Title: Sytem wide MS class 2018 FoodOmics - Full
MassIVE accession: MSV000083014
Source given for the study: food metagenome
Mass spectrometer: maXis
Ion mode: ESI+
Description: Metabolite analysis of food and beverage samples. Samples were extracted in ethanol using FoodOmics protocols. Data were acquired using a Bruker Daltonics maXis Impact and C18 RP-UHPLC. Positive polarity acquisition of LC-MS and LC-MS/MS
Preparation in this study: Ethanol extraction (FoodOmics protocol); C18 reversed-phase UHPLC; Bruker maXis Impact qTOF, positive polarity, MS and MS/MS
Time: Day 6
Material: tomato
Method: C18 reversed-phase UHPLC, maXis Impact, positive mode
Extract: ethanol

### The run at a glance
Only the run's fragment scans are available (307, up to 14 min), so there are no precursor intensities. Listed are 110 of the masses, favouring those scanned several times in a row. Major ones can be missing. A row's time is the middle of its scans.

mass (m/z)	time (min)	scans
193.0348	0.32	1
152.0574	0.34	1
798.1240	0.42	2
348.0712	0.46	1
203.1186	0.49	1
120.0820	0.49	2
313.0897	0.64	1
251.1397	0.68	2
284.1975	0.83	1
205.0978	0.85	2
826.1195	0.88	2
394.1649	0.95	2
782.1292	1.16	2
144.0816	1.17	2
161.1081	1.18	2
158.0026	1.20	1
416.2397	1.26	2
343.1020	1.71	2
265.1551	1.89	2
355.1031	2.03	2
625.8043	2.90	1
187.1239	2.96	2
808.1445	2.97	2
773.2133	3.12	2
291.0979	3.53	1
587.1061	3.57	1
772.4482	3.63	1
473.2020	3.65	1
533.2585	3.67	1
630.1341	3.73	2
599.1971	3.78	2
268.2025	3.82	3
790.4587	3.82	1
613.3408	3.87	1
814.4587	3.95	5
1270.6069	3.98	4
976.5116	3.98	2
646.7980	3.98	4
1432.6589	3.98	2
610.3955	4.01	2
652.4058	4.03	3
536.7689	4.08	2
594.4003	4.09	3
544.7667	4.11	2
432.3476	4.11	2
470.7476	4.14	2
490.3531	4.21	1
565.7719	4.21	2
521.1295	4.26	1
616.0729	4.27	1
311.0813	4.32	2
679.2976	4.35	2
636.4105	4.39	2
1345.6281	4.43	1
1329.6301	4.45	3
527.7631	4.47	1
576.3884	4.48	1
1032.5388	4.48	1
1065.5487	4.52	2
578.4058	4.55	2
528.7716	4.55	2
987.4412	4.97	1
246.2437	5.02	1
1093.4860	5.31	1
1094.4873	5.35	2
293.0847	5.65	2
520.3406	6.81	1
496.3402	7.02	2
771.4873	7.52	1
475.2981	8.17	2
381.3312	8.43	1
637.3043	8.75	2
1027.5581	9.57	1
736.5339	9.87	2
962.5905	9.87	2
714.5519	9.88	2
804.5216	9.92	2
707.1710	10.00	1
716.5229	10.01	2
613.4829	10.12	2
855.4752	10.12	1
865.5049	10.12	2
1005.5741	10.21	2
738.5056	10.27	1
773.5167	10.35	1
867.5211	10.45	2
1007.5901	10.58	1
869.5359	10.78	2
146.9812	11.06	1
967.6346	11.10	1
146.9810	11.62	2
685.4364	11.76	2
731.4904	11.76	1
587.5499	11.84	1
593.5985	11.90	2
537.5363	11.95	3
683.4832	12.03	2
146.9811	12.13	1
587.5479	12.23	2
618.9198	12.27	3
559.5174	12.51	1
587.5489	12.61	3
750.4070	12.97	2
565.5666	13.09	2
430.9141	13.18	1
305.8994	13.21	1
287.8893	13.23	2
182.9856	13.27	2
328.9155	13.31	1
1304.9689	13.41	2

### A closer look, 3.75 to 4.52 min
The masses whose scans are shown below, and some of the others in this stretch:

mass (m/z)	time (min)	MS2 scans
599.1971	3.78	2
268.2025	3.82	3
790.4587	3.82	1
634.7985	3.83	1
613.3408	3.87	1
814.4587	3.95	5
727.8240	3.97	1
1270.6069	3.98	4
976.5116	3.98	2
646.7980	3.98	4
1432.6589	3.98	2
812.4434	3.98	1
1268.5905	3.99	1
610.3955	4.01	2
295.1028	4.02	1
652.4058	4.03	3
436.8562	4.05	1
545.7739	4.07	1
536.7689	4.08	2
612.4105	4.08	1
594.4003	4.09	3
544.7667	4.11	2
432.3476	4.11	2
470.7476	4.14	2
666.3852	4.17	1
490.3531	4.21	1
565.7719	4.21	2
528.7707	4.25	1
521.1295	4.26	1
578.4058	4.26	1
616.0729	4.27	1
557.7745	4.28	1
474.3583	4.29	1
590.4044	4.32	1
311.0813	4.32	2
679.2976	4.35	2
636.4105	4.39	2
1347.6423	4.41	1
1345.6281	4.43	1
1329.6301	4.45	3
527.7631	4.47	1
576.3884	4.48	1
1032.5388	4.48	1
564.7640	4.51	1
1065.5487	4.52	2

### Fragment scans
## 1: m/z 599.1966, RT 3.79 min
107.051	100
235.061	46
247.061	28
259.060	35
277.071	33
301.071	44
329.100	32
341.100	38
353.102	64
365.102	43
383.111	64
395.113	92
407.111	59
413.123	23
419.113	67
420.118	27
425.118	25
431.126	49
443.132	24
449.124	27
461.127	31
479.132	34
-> Likely Phloretin + C-Hex, C-Hex, O=C(CCc1ccc(O)cc1)c1c(O)c(C2OC(CO)C(O)C(O)C2O)c(O)c(C2OC(CO)C(O)C(O)C2O)c1O (C27H34O15, [M+H]+).

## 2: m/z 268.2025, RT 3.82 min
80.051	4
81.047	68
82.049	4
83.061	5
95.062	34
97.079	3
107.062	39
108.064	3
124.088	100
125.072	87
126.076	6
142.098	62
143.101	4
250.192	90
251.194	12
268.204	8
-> Tentatively CCCCCCCC(=O)NC(CO)Cc1cnc[nH]1 (C14H25N3O2, [M+H]+). (p = 0.64). Likely class: Fatty Acyls.
Fragment ions:
268.204 = C14H26N3O2+ precursor
250.192 = C14H24N3O+
142.098 = C6H12N3O+
125.072 = C6H9N2O+
124.088 = C6H10N3+
107.062 = C6H7N2+
83.061 = C4H7N2+
Candidates for C14H25N3O2 [M+H]+, with the chance of each:
CCCCCCCC(=O)NC(CO)Cc1cnc[nH]1 (0.64)
other (0.36)

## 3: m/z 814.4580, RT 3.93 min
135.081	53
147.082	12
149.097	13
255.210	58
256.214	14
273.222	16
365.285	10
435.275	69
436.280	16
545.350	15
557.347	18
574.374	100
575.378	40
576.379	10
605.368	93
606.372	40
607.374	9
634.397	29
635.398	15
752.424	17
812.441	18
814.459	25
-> Mass differences fit C6H12O6 to 634.397. No formula scored well. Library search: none.

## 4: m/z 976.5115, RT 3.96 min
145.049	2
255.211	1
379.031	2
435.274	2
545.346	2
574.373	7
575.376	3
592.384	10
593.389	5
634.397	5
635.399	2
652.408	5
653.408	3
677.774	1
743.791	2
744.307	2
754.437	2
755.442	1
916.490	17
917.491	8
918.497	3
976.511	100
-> Mass differences fit C12H20O10 to 652.408. No formula scored well. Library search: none.

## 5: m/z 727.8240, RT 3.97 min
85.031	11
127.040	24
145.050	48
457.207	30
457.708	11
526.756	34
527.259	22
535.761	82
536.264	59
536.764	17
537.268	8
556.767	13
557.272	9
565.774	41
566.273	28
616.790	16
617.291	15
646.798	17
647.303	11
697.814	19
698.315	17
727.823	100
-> Mass differences fit CH2O to 697.814, C6H10O5 to 565.774. No formula scored well. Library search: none.

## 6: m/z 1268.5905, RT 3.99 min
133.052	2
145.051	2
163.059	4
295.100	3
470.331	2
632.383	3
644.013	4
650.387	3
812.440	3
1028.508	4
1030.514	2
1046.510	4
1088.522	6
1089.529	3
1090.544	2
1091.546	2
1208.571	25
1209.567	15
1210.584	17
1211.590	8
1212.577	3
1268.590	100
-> Likely formula C58H93NO29 ([M+H]+, ion C58H94NO29+). (p = 0.85).
Fragment ions:
1268.590 = C58H94NO29+ precursor
1212.577 = C55H90NO28+
1209.567 = C56H89O28+
1208.571 = C56H90NO27+
1088.522 = C48H82NO26+
1046.510 = C46H80NO25+
1030.514 = C46H80NO24+
812.440 = C45H64O13+•
470.331 = C29H44NO4+
295.100 = C21H13NO+•
145.051 = C6H9O4+

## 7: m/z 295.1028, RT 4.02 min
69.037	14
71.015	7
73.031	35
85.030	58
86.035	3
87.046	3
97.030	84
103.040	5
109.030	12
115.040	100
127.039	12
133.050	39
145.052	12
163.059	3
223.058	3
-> Ion formula C11H19O9+; adduct and structure open. This scan alone may not settle the call. Some main peaks are unassigned, so the spectrum may be mixed.

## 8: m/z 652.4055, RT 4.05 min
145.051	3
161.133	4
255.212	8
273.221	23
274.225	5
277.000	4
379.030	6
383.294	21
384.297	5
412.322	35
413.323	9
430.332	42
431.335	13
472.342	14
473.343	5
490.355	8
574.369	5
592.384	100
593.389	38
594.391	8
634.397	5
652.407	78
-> Ion formula C35H58NO10+; adduct and structure open. This scan alone may not settle the call.

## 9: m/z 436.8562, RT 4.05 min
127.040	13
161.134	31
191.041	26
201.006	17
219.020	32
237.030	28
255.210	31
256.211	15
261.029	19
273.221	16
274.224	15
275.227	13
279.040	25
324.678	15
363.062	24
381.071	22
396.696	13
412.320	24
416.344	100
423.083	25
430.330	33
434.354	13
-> Low-mass fragments fit 161.134 C12H17+, 127.040 C6H7O3+. No formula scored well. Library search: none.

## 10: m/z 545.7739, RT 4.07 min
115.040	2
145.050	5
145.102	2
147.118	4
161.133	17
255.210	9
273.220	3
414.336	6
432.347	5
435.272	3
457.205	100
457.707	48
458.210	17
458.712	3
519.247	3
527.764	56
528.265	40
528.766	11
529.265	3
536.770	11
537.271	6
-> Mass differences fit H2O to 527.764. Low-mass fragments fit 161.133 C12H17+. No formula scored well. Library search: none.

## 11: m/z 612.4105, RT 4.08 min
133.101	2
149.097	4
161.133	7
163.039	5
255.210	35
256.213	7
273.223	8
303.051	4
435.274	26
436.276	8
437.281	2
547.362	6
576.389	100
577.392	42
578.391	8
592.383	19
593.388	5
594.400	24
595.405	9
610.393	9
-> Ion formula C33H58NO9+; adduct and structure open. Another ion of the same compound would help confirm this.

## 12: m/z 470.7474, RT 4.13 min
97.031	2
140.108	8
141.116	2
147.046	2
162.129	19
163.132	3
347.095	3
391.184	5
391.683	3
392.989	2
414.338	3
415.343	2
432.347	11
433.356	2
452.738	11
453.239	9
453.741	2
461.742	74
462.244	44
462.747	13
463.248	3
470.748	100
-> Mass differences fit H2O to 452.738. Low-mass fragments fit 162.129 C11H16N+. No formula scored well. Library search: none.

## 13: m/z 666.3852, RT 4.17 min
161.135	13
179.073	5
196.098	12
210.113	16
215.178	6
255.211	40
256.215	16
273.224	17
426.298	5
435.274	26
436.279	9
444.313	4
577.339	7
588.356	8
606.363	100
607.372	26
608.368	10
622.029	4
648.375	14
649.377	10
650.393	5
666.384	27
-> Ion formula probably C35H56NO11+.

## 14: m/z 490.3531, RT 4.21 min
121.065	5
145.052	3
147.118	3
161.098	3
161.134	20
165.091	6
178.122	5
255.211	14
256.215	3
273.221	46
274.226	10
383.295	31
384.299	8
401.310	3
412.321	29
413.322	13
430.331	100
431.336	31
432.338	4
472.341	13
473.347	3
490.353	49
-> Ion formula probably C29H48NO5+. This spectrum alone may not be enough to confirm it.

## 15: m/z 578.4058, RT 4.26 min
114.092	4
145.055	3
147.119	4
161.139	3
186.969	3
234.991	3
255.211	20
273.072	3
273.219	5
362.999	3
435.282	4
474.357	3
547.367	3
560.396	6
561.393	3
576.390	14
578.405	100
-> Ion formula C33H56NO7+; adduct and structure open. This scan alone may not settle the call.

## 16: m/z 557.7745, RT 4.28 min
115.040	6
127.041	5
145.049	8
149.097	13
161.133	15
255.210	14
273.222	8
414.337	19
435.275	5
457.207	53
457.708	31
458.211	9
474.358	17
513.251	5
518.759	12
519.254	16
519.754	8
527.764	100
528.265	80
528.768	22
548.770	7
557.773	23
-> Low-mass fragments fit 161.133 C12H17+, 115.040 C5H7O3+. No formula scored well. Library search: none.

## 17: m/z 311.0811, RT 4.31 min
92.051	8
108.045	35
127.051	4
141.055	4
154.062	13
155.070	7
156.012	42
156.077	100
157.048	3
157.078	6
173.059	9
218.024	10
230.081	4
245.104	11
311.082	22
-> Likely Sulfadimethoxine, COc1cc(NS(=O)(=O)c2ccc(N)cc2)nc(OC)n1 (C12H14N4O4S, [M+H]+). (p = 0.79).
Fragment ions:
311.082 = C12H15N4O4S+ precursor
245.104 = C12H13N4O2+
218.024 = C6H8N3O4S+
156.077 = C6H10N3O2+
156.012 = C6H6NO2S+
154.062 = C6H8N3O2+
108.045 = C6H6NO+
Candidates for C12H14N4O4S [M+H]+, with the chance of each:
Sulfadimethoxine, COc1cc(NS(=O)(=O)c2ccc(N)cc2)nc(OC)n1 (0.79)
sulphamoprine, COc1cc(OC)nc(NS(=O)(=O)c2ccc(N)cc2)n1 (0.09)
Sulfadoxine, COc1ncnc(NS(=O)(=O)c2ccc(N)cc2)c1OC (0.05)
other (0.07)

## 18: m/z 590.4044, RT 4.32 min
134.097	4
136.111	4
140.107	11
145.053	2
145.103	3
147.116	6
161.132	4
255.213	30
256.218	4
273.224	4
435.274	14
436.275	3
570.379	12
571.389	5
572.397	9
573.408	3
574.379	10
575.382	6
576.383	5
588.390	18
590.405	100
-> Likely formula C34H55NO7 ([M+H]+, ion C34H56NO7+).

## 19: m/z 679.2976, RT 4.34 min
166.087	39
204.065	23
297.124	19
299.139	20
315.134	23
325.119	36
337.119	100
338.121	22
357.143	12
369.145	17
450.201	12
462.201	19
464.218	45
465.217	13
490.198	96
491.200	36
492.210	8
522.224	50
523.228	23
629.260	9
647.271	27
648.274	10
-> Tentatively Hv-NCC-1, COC(=O)C1C(=O)c2c([nH]c(Cc3[nH]c(C=O)c(C)c3CCO)c2C)C1c1[nH]c(CC2NC(=O)C(C(O)CO)=C2C)c(C)c1CCC(=O)O (C35H42N4O10, [M+H]+). (p = 0.69). Likely class: Tetrapyrroles and derivatives.
Fragment ions:
464.218 = C23H32N2O8+•
357.143 = C14H21N4O7+
337.119 = C19H17N2O4+
325.119 = C18H17N2O4+
297.124 = C17H17N2O3+
166.087 = C9H12NO2+
Candidates for C35H42N4O10 [M+H]+, with the chance of each:
Hv-NCC-1, COC(=O)C1C(=O)c2c([nH]c(Cc3[nH]c(C=O)c(C)c3CCO)c2C)C1c1[nH]c(CC2NC(=O)C(C(O)CO)=C2C)c(C)c1CCC(=O)O (0.69)
other (0.31)

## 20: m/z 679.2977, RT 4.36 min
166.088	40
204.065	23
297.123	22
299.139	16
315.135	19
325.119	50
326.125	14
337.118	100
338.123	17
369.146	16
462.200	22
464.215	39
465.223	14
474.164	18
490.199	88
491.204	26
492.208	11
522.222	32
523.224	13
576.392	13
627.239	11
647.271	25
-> Tentatively Hv-NCC-1, COC(=O)C1C(=O)c2c([nH]c(Cc3[nH]c(C=O)c(C)c3CCO)c2C)C1c1[nH]c(CC2NC(=O)C(C(O)CO)=C2C)c(C)c1CCC(=O)O (C35H42N4O10, [M+H]+). (p = 0.68). Likely class: Tetrapyrroles and derivatives.
Fragment ions:
522.222 = C25H34N2O10+•
490.199 = C27H28N3O6+
474.164 = C23H26N2O9+•
462.200 = C18H30N4O10+•
369.146 = C20H21N2O5+
325.119 = C18H17N2O4+
315.135 = C17H19N2O4+
299.139 = C14H21NO6+•
166.088 = C9H12NO2+
Candidates for C35H42N4O10 [M+H]+, with the chance of each:
Hv-NCC-1, COC(=O)C1C(=O)c2c([nH]c(Cc3[nH]c(C=O)c(C)c3CCO)c2C)C1c1[nH]c(CC2NC(=O)C(C(O)CO)=C2C)c(C)c1CCC(=O)O (0.68)
other (0.32)

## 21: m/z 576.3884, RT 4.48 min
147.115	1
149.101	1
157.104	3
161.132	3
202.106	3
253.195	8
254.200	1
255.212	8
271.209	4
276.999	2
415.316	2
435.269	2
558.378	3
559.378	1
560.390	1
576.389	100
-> Ion formula probably C33H54NO7+. This scan alone may not settle the call.

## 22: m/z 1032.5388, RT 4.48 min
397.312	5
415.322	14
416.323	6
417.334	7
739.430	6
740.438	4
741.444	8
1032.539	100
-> [M+NH4]+ of C50H78O21; a weak lead is CC1OC(OC2C(OC3CCC4(C)C(=CCC5C4CCC4(C)C5CC5OC6(CCC(C(=O)CC(C)(O)CC(=O)O)CO6)C(C)C54)C3)OC(CO)C(OC3OC(CO)C(O)C(O)C3O)C2O)C(O)C(O)C1O or something close to it. (p = 0.50).
Fragment ions:
1032.539 = C50H82NO21+ precursor
741.444 = C39H65O13+
740.438 = C39H64O13+•
739.430 = C39H63O13+
415.322 = C27H43O3+
397.312 = C27H41O2+

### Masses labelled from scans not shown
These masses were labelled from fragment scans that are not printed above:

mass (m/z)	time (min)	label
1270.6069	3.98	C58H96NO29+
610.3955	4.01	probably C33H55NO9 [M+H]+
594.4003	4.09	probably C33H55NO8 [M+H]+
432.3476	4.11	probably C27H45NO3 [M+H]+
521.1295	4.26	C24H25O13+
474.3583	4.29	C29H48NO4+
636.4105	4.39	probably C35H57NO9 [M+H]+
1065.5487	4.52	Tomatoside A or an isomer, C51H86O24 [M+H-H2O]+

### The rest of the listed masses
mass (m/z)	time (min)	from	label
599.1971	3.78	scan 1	likely Phloretin + C-Hex, C-Hex, C27H34O15 [M+H]+
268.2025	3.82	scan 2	tentatively CCCCCCCC(=O)NC(CO)Cc1cnc[nH]1, C14H25N3O2 [M+H]+
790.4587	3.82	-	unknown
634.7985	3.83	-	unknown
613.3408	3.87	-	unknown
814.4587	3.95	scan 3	unknown
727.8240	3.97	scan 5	unknown
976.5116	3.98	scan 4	unknown
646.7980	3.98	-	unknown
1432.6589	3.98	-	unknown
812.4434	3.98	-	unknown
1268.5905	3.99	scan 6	probably C58H93NO29 [M+H]+
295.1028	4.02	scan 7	probably C11H19O9+ (the spectrum may be mixed)
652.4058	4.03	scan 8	probably C35H58NO10+
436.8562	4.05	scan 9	unknown
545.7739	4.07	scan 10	unknown
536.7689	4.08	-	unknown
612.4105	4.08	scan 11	probably C33H58NO9+
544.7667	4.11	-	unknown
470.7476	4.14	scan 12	unknown
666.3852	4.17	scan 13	tentatively C35H56NO11+
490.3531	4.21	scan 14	tentatively C29H48NO5+
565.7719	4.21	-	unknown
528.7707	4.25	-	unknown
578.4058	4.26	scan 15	probably C33H56NO7+
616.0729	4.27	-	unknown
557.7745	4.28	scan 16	unknown
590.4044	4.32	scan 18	probably C34H55NO7 [M+H]+
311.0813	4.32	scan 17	likely Sulfadimethoxine, C12H14N4O4S [M+H]+, often an added standard
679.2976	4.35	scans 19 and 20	tentatively Hv-NCC-1, C35H42N4O10 [M+H]+
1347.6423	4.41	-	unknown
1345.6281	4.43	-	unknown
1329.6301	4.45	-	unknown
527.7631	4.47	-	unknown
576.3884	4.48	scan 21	tentatively C33H54NO7+
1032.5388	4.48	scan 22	tentatively CC1OC(OC2C(OC3CCC4(C)C(=CCC5C4CCC4(C)C5CC5OC6(CCC(C(=O)CC(C)(O)CC(=O)O)CO6)C(C)C54)C3)OC(CO)C(OC3OC(CO)C(O)C(O)C3O)C2O)C(O)C(O)C1O or an isomer, C50H78O21 [M+NH4]+
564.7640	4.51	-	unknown